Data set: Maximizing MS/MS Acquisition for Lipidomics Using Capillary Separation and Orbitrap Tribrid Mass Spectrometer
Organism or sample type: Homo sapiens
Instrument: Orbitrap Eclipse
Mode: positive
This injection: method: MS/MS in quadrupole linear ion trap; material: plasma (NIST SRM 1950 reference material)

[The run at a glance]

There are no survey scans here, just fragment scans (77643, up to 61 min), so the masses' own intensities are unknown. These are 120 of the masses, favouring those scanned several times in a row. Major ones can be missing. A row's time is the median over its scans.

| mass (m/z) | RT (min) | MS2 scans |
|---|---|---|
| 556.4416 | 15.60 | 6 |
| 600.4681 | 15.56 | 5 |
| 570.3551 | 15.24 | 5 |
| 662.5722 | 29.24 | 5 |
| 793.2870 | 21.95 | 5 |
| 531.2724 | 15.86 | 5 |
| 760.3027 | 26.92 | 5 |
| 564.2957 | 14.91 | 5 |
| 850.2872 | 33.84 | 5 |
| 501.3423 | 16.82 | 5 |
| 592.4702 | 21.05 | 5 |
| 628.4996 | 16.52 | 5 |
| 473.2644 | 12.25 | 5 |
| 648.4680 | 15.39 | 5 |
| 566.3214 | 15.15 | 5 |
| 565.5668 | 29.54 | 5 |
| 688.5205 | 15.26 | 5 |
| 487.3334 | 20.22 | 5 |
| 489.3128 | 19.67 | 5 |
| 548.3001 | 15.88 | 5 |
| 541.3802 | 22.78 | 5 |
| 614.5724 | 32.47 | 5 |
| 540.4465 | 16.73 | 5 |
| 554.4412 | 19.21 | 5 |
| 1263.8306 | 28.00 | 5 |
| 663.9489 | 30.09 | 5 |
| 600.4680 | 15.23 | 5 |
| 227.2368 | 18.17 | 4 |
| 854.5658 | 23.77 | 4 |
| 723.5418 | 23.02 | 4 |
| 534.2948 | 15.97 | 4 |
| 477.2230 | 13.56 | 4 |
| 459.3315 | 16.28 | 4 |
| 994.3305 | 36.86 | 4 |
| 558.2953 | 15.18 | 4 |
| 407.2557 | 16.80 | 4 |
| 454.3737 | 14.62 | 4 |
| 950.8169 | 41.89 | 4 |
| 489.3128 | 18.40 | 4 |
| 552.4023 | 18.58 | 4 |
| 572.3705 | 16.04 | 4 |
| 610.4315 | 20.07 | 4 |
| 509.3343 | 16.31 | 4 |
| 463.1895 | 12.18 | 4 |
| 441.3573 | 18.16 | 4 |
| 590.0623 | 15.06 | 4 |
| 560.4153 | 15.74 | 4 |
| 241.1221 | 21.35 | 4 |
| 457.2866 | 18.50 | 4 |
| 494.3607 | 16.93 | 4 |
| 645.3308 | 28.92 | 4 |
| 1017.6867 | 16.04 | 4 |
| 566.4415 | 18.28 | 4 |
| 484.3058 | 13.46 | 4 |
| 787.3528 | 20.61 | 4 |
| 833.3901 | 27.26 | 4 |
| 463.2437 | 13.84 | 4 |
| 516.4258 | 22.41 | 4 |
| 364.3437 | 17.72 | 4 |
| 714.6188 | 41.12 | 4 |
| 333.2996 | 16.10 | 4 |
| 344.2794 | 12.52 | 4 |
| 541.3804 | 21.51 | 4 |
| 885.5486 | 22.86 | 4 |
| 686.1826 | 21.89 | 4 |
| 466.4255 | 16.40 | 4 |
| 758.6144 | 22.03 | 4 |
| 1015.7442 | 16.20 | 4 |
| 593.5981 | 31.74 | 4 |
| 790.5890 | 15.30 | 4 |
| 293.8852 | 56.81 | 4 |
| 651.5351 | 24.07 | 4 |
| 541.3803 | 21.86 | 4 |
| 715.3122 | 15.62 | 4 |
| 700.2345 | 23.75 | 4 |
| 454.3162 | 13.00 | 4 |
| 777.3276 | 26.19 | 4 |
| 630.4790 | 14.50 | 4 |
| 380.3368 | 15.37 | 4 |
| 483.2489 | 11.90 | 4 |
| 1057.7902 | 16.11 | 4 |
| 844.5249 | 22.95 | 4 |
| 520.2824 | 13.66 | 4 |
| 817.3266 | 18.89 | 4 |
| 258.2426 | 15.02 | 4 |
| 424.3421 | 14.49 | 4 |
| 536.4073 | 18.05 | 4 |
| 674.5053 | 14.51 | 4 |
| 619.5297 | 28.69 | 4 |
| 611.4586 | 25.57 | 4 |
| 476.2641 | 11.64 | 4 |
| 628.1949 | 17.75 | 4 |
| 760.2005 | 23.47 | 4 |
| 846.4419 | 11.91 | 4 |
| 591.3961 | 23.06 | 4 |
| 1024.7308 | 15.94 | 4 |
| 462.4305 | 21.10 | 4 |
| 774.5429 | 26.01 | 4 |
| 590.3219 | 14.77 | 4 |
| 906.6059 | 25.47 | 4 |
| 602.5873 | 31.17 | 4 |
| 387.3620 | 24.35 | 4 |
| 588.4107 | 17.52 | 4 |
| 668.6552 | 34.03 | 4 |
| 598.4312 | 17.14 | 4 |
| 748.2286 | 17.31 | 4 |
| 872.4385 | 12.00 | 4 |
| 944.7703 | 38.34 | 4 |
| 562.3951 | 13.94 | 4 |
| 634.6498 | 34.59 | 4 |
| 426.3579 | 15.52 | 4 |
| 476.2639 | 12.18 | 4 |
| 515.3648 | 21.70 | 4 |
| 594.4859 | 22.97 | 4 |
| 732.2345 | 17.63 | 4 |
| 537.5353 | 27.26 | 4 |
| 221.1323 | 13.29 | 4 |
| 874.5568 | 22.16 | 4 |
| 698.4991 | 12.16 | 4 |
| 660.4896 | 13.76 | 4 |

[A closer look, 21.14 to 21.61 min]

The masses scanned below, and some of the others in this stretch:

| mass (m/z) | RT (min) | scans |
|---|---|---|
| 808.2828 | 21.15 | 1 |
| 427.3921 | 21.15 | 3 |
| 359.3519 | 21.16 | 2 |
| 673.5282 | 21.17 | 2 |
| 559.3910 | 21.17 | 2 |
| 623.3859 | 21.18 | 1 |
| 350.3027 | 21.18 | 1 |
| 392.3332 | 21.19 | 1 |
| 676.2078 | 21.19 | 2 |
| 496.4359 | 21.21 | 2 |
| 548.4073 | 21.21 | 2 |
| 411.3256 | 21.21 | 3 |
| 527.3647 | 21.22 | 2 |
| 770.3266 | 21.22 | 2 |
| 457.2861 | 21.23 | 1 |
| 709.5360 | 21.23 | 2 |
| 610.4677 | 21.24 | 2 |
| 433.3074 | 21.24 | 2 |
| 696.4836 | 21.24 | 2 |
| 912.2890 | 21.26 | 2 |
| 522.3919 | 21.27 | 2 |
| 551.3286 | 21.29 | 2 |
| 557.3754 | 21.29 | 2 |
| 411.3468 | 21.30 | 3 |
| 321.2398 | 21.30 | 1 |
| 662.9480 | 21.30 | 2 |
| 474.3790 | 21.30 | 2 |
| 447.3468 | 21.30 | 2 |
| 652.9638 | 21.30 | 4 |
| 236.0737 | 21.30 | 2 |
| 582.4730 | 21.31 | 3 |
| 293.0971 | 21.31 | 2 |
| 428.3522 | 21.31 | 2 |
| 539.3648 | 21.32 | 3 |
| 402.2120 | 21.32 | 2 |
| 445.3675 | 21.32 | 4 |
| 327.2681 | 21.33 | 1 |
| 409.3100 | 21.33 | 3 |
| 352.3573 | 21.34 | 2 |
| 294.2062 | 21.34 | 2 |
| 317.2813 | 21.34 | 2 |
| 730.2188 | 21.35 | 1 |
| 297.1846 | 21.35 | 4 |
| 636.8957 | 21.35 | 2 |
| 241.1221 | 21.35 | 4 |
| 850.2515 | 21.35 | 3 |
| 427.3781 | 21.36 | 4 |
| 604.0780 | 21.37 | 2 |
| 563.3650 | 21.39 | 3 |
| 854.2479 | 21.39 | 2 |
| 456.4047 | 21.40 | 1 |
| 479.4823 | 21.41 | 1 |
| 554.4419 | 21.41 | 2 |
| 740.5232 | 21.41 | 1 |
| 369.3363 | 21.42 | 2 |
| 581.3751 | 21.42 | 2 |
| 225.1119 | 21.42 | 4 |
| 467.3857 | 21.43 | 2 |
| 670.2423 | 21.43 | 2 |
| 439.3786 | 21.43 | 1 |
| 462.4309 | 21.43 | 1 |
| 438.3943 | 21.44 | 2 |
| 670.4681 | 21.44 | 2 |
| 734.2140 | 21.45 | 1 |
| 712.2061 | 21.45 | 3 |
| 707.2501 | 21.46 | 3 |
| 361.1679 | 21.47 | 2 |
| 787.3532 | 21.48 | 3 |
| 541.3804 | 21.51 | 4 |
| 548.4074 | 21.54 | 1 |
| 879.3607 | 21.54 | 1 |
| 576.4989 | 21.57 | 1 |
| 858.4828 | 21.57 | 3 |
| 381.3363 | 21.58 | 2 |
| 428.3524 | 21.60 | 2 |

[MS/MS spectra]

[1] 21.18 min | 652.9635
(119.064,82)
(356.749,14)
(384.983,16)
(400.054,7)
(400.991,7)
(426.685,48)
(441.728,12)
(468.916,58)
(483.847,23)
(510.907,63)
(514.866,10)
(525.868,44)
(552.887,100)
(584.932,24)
Likely inorganic or metal-containing ion.

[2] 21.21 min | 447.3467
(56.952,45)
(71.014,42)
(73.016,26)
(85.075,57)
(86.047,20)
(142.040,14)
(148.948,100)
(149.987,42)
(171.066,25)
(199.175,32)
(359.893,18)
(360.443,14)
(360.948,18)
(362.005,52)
Ion formula probably C28H47O4+. This scan alone may not settle the call. Some main peaks are unassigned, so the spectrum may be mixed.

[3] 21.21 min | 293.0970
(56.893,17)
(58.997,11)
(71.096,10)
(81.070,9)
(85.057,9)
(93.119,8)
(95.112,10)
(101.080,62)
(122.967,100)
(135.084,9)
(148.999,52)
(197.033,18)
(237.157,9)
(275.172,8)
Unknown.

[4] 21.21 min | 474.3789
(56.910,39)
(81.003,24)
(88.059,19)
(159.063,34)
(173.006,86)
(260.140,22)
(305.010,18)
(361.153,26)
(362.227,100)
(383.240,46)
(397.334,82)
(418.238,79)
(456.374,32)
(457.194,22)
Ion formula C26H52NO6+; adduct and structure open. This scan alone may not settle the call. Some main peaks are unassigned, so the spectrum may be mixed.

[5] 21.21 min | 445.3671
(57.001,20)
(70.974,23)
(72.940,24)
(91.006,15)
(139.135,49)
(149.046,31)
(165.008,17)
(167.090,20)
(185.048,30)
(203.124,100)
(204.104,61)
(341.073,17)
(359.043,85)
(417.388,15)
Unknown.

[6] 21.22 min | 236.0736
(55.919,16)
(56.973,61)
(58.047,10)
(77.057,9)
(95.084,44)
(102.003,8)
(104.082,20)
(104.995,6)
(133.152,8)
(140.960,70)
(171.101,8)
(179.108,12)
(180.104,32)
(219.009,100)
No annotation.

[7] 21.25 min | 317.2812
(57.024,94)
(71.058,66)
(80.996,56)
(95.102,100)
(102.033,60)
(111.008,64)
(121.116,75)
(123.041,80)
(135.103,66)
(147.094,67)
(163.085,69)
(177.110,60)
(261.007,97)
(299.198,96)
Ion formula probably C20H38NaO+. This ion alone may not settle the call.

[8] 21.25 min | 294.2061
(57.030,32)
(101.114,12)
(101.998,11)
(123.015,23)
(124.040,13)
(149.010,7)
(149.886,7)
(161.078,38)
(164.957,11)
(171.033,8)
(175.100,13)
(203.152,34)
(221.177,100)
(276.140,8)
Ion formula C17H28NO3+; adduct and structure open.

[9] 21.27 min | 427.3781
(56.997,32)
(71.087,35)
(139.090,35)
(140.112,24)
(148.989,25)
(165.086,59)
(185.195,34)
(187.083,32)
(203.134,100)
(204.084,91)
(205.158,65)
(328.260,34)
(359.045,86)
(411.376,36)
Ion formula C26H51O4+; adduct and structure open. This scan alone may not settle the call. Some main peaks are unassigned, so the spectrum may be mixed.

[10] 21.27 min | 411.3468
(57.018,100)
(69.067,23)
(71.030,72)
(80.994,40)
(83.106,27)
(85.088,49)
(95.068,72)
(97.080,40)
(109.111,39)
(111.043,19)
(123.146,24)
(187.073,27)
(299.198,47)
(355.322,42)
Ion formula C25H47O4+; adduct and structure open. This scan alone may not settle the call. Some main peaks are unassigned, so the spectrum may be mixed.

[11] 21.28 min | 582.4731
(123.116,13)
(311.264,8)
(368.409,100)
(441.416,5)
Ion formula C34H64NO6+; adduct and structure open. This scan alone may not settle the call.

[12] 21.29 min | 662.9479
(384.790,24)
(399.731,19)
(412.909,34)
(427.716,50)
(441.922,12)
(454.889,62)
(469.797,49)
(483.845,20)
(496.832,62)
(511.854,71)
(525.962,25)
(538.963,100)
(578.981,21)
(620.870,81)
Likely inorganic or metal-containing ion.

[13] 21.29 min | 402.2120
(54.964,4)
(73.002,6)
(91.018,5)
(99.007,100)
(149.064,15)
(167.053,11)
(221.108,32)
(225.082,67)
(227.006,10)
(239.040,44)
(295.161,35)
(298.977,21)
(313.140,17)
Likely siloxane background ion. This scan alone may not settle the call.

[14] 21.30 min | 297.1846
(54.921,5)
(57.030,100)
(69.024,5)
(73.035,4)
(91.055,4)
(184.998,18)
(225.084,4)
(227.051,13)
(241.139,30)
Ion formula C20H25O2+; adduct and structure open. This scan alone may not settle the call. Some main peaks are unassigned, so the spectrum may be mixed.

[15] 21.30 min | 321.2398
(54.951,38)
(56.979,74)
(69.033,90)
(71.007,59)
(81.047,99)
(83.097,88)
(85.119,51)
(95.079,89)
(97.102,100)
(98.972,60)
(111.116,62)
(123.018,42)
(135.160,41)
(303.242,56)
Unassigned.

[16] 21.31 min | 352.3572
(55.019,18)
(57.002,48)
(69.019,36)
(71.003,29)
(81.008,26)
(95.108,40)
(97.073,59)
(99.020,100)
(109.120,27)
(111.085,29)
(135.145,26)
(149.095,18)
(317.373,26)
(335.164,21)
No annotation.

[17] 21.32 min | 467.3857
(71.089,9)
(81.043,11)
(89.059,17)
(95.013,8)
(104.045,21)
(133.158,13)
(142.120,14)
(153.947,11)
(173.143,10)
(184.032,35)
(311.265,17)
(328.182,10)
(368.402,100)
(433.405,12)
Ion formula probably C30H52NaO2+.

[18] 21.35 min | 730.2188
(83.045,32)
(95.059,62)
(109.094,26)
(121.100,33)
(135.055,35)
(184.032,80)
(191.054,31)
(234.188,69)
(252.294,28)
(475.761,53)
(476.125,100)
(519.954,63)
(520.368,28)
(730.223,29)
No confident match or formula.

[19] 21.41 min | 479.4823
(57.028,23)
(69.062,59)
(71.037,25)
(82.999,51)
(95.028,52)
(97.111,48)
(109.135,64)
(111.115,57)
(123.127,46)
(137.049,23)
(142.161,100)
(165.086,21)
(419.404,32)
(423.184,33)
Unknown.

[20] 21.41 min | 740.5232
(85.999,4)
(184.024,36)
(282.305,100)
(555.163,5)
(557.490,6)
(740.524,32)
Ion formula probably C41H75NO8P+. Some main peaks are unassigned, so the spectrum may be mixed.

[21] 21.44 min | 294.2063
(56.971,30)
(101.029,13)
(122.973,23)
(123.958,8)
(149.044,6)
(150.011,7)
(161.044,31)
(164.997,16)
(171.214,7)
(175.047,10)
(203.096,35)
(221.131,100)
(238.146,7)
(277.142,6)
Ion formula probably C17H28NO3+. Some main peaks are unassigned, so the spectrum may be mixed.

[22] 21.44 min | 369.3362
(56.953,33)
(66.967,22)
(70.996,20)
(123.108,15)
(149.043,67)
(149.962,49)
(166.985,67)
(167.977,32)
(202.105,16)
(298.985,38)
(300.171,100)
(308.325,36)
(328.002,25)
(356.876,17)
Likely siloxane background ion. This scan alone may not settle the call.

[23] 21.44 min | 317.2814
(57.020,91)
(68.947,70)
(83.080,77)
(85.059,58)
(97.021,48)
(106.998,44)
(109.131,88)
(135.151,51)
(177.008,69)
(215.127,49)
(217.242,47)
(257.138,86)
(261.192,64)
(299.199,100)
Ion formula probably C20H38NaO+. This ion alone may not settle the call. Some main peaks are unassigned, so the spectrum may be mixed.

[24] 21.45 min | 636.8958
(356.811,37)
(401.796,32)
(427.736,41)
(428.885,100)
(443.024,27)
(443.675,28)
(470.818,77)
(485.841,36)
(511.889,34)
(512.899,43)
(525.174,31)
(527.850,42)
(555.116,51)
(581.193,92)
Likely inorganic or metal-containing ion.

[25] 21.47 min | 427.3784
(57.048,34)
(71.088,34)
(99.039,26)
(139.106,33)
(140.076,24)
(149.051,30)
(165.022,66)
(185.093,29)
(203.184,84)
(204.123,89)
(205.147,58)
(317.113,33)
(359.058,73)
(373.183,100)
Ion formula C26H51O4+; adduct and structure open. This scan alone may not settle the call. Some main peaks are unassigned, so the spectrum may be mixed.

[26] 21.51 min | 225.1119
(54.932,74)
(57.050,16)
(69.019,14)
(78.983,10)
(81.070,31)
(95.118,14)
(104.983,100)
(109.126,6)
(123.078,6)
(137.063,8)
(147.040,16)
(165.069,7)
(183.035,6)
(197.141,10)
Ion formula C12H17O4+; adduct and structure open. This scan alone may not settle the call.

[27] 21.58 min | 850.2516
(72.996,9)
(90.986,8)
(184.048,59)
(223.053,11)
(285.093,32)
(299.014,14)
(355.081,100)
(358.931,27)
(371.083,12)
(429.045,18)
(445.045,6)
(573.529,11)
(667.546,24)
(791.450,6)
Likely siloxane background ion. This scan alone may not settle the call.

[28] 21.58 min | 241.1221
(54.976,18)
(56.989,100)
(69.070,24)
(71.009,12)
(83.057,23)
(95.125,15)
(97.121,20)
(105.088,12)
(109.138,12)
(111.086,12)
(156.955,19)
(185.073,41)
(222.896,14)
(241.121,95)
No annotation.

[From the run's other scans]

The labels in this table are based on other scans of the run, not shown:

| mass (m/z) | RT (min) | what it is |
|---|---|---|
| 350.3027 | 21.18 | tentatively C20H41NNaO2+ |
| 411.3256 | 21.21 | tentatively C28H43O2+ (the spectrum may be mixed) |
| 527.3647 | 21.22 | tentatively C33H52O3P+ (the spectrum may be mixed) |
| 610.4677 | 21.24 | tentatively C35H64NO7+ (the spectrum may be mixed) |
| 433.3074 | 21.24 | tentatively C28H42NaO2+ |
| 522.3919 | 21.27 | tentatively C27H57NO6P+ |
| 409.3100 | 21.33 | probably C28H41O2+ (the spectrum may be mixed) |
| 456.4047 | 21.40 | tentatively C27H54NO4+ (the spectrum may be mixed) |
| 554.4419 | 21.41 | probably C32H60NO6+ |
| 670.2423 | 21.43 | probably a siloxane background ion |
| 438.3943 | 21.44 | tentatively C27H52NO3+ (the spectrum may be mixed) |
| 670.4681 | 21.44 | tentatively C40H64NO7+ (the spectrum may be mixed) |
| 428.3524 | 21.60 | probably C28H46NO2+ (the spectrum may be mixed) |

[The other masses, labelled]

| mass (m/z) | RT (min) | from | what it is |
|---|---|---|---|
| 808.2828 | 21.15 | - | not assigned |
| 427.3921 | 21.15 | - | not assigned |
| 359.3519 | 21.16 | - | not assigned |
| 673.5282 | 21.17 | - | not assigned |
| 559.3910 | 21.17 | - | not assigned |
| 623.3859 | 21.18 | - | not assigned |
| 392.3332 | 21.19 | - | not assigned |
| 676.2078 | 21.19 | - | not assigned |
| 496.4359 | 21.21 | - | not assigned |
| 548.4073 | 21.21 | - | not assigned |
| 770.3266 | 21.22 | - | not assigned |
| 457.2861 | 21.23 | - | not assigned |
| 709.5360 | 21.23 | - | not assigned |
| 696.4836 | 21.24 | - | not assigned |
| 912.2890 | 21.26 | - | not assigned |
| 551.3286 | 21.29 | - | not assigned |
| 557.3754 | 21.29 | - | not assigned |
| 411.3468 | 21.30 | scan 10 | probably C25H47O4+ (the spectrum may be mixed) |
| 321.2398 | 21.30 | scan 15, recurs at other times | not assigned (perhaps background, or a peak's tail) |
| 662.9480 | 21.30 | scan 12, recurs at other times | probably an inorganic or metal-containing ion (perhaps background, or a peak's tail) |
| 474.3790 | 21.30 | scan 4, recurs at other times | probably C26H52NO6+ (the spectrum may be mixed) (perhaps background, or a peak's tail) |
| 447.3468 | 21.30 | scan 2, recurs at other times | tentatively C28H47O4+ (the spectrum may be mixed) (perhaps background, or a peak's tail) |
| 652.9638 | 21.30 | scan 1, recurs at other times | probably an inorganic or metal-containing ion (perhaps background, or a peak's tail) |
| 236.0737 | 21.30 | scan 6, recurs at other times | not assigned (perhaps background, or a peak's tail) |
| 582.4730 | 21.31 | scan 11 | probably C34H64NO6+ |
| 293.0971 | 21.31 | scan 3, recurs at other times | not assigned (perhaps background, or a peak's tail) |
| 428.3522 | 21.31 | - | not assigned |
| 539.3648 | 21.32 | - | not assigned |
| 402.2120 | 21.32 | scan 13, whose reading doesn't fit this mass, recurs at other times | not assigned (perhaps background, or a peak's tail) |
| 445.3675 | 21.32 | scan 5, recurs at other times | not assigned (perhaps background, or a peak's tail) |
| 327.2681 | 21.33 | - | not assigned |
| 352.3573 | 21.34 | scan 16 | not assigned |
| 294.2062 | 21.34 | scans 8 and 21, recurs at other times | probably C17H28NO3+ (perhaps background, or a peak's tail) |
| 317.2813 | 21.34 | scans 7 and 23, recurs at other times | tentatively C20H38NaO+ (perhaps background, or a peak's tail) |
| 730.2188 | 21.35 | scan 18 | not assigned |
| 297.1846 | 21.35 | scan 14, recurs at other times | probably C20H25O2+ (the spectrum may be mixed) (perhaps background, or a peak's tail) |
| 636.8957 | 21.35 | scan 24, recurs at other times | probably an inorganic or metal-containing ion (perhaps background, or a peak's tail) |
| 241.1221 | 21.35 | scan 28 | not assigned |
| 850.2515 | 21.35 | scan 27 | probably a siloxane background ion |
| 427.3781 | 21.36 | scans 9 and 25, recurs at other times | probably C26H51O4+ (the spectrum may be mixed) (perhaps background, or a peak's tail) |
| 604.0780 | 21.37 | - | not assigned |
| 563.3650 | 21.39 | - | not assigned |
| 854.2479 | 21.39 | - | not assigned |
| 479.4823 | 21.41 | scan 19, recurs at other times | not assigned (perhaps background, or a peak's tail) |
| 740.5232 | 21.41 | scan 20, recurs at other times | tentatively C41H75NO8P+ (the spectrum may be mixed) (perhaps background, or a peak's tail) |
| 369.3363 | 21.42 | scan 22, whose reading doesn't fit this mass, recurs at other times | not assigned (perhaps background, or a peak's tail) |
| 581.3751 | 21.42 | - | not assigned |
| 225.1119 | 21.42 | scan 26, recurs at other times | probably C12H17O4+ (perhaps background, or a peak's tail) |
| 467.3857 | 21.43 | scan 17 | tentatively C30H52NaO2+ |
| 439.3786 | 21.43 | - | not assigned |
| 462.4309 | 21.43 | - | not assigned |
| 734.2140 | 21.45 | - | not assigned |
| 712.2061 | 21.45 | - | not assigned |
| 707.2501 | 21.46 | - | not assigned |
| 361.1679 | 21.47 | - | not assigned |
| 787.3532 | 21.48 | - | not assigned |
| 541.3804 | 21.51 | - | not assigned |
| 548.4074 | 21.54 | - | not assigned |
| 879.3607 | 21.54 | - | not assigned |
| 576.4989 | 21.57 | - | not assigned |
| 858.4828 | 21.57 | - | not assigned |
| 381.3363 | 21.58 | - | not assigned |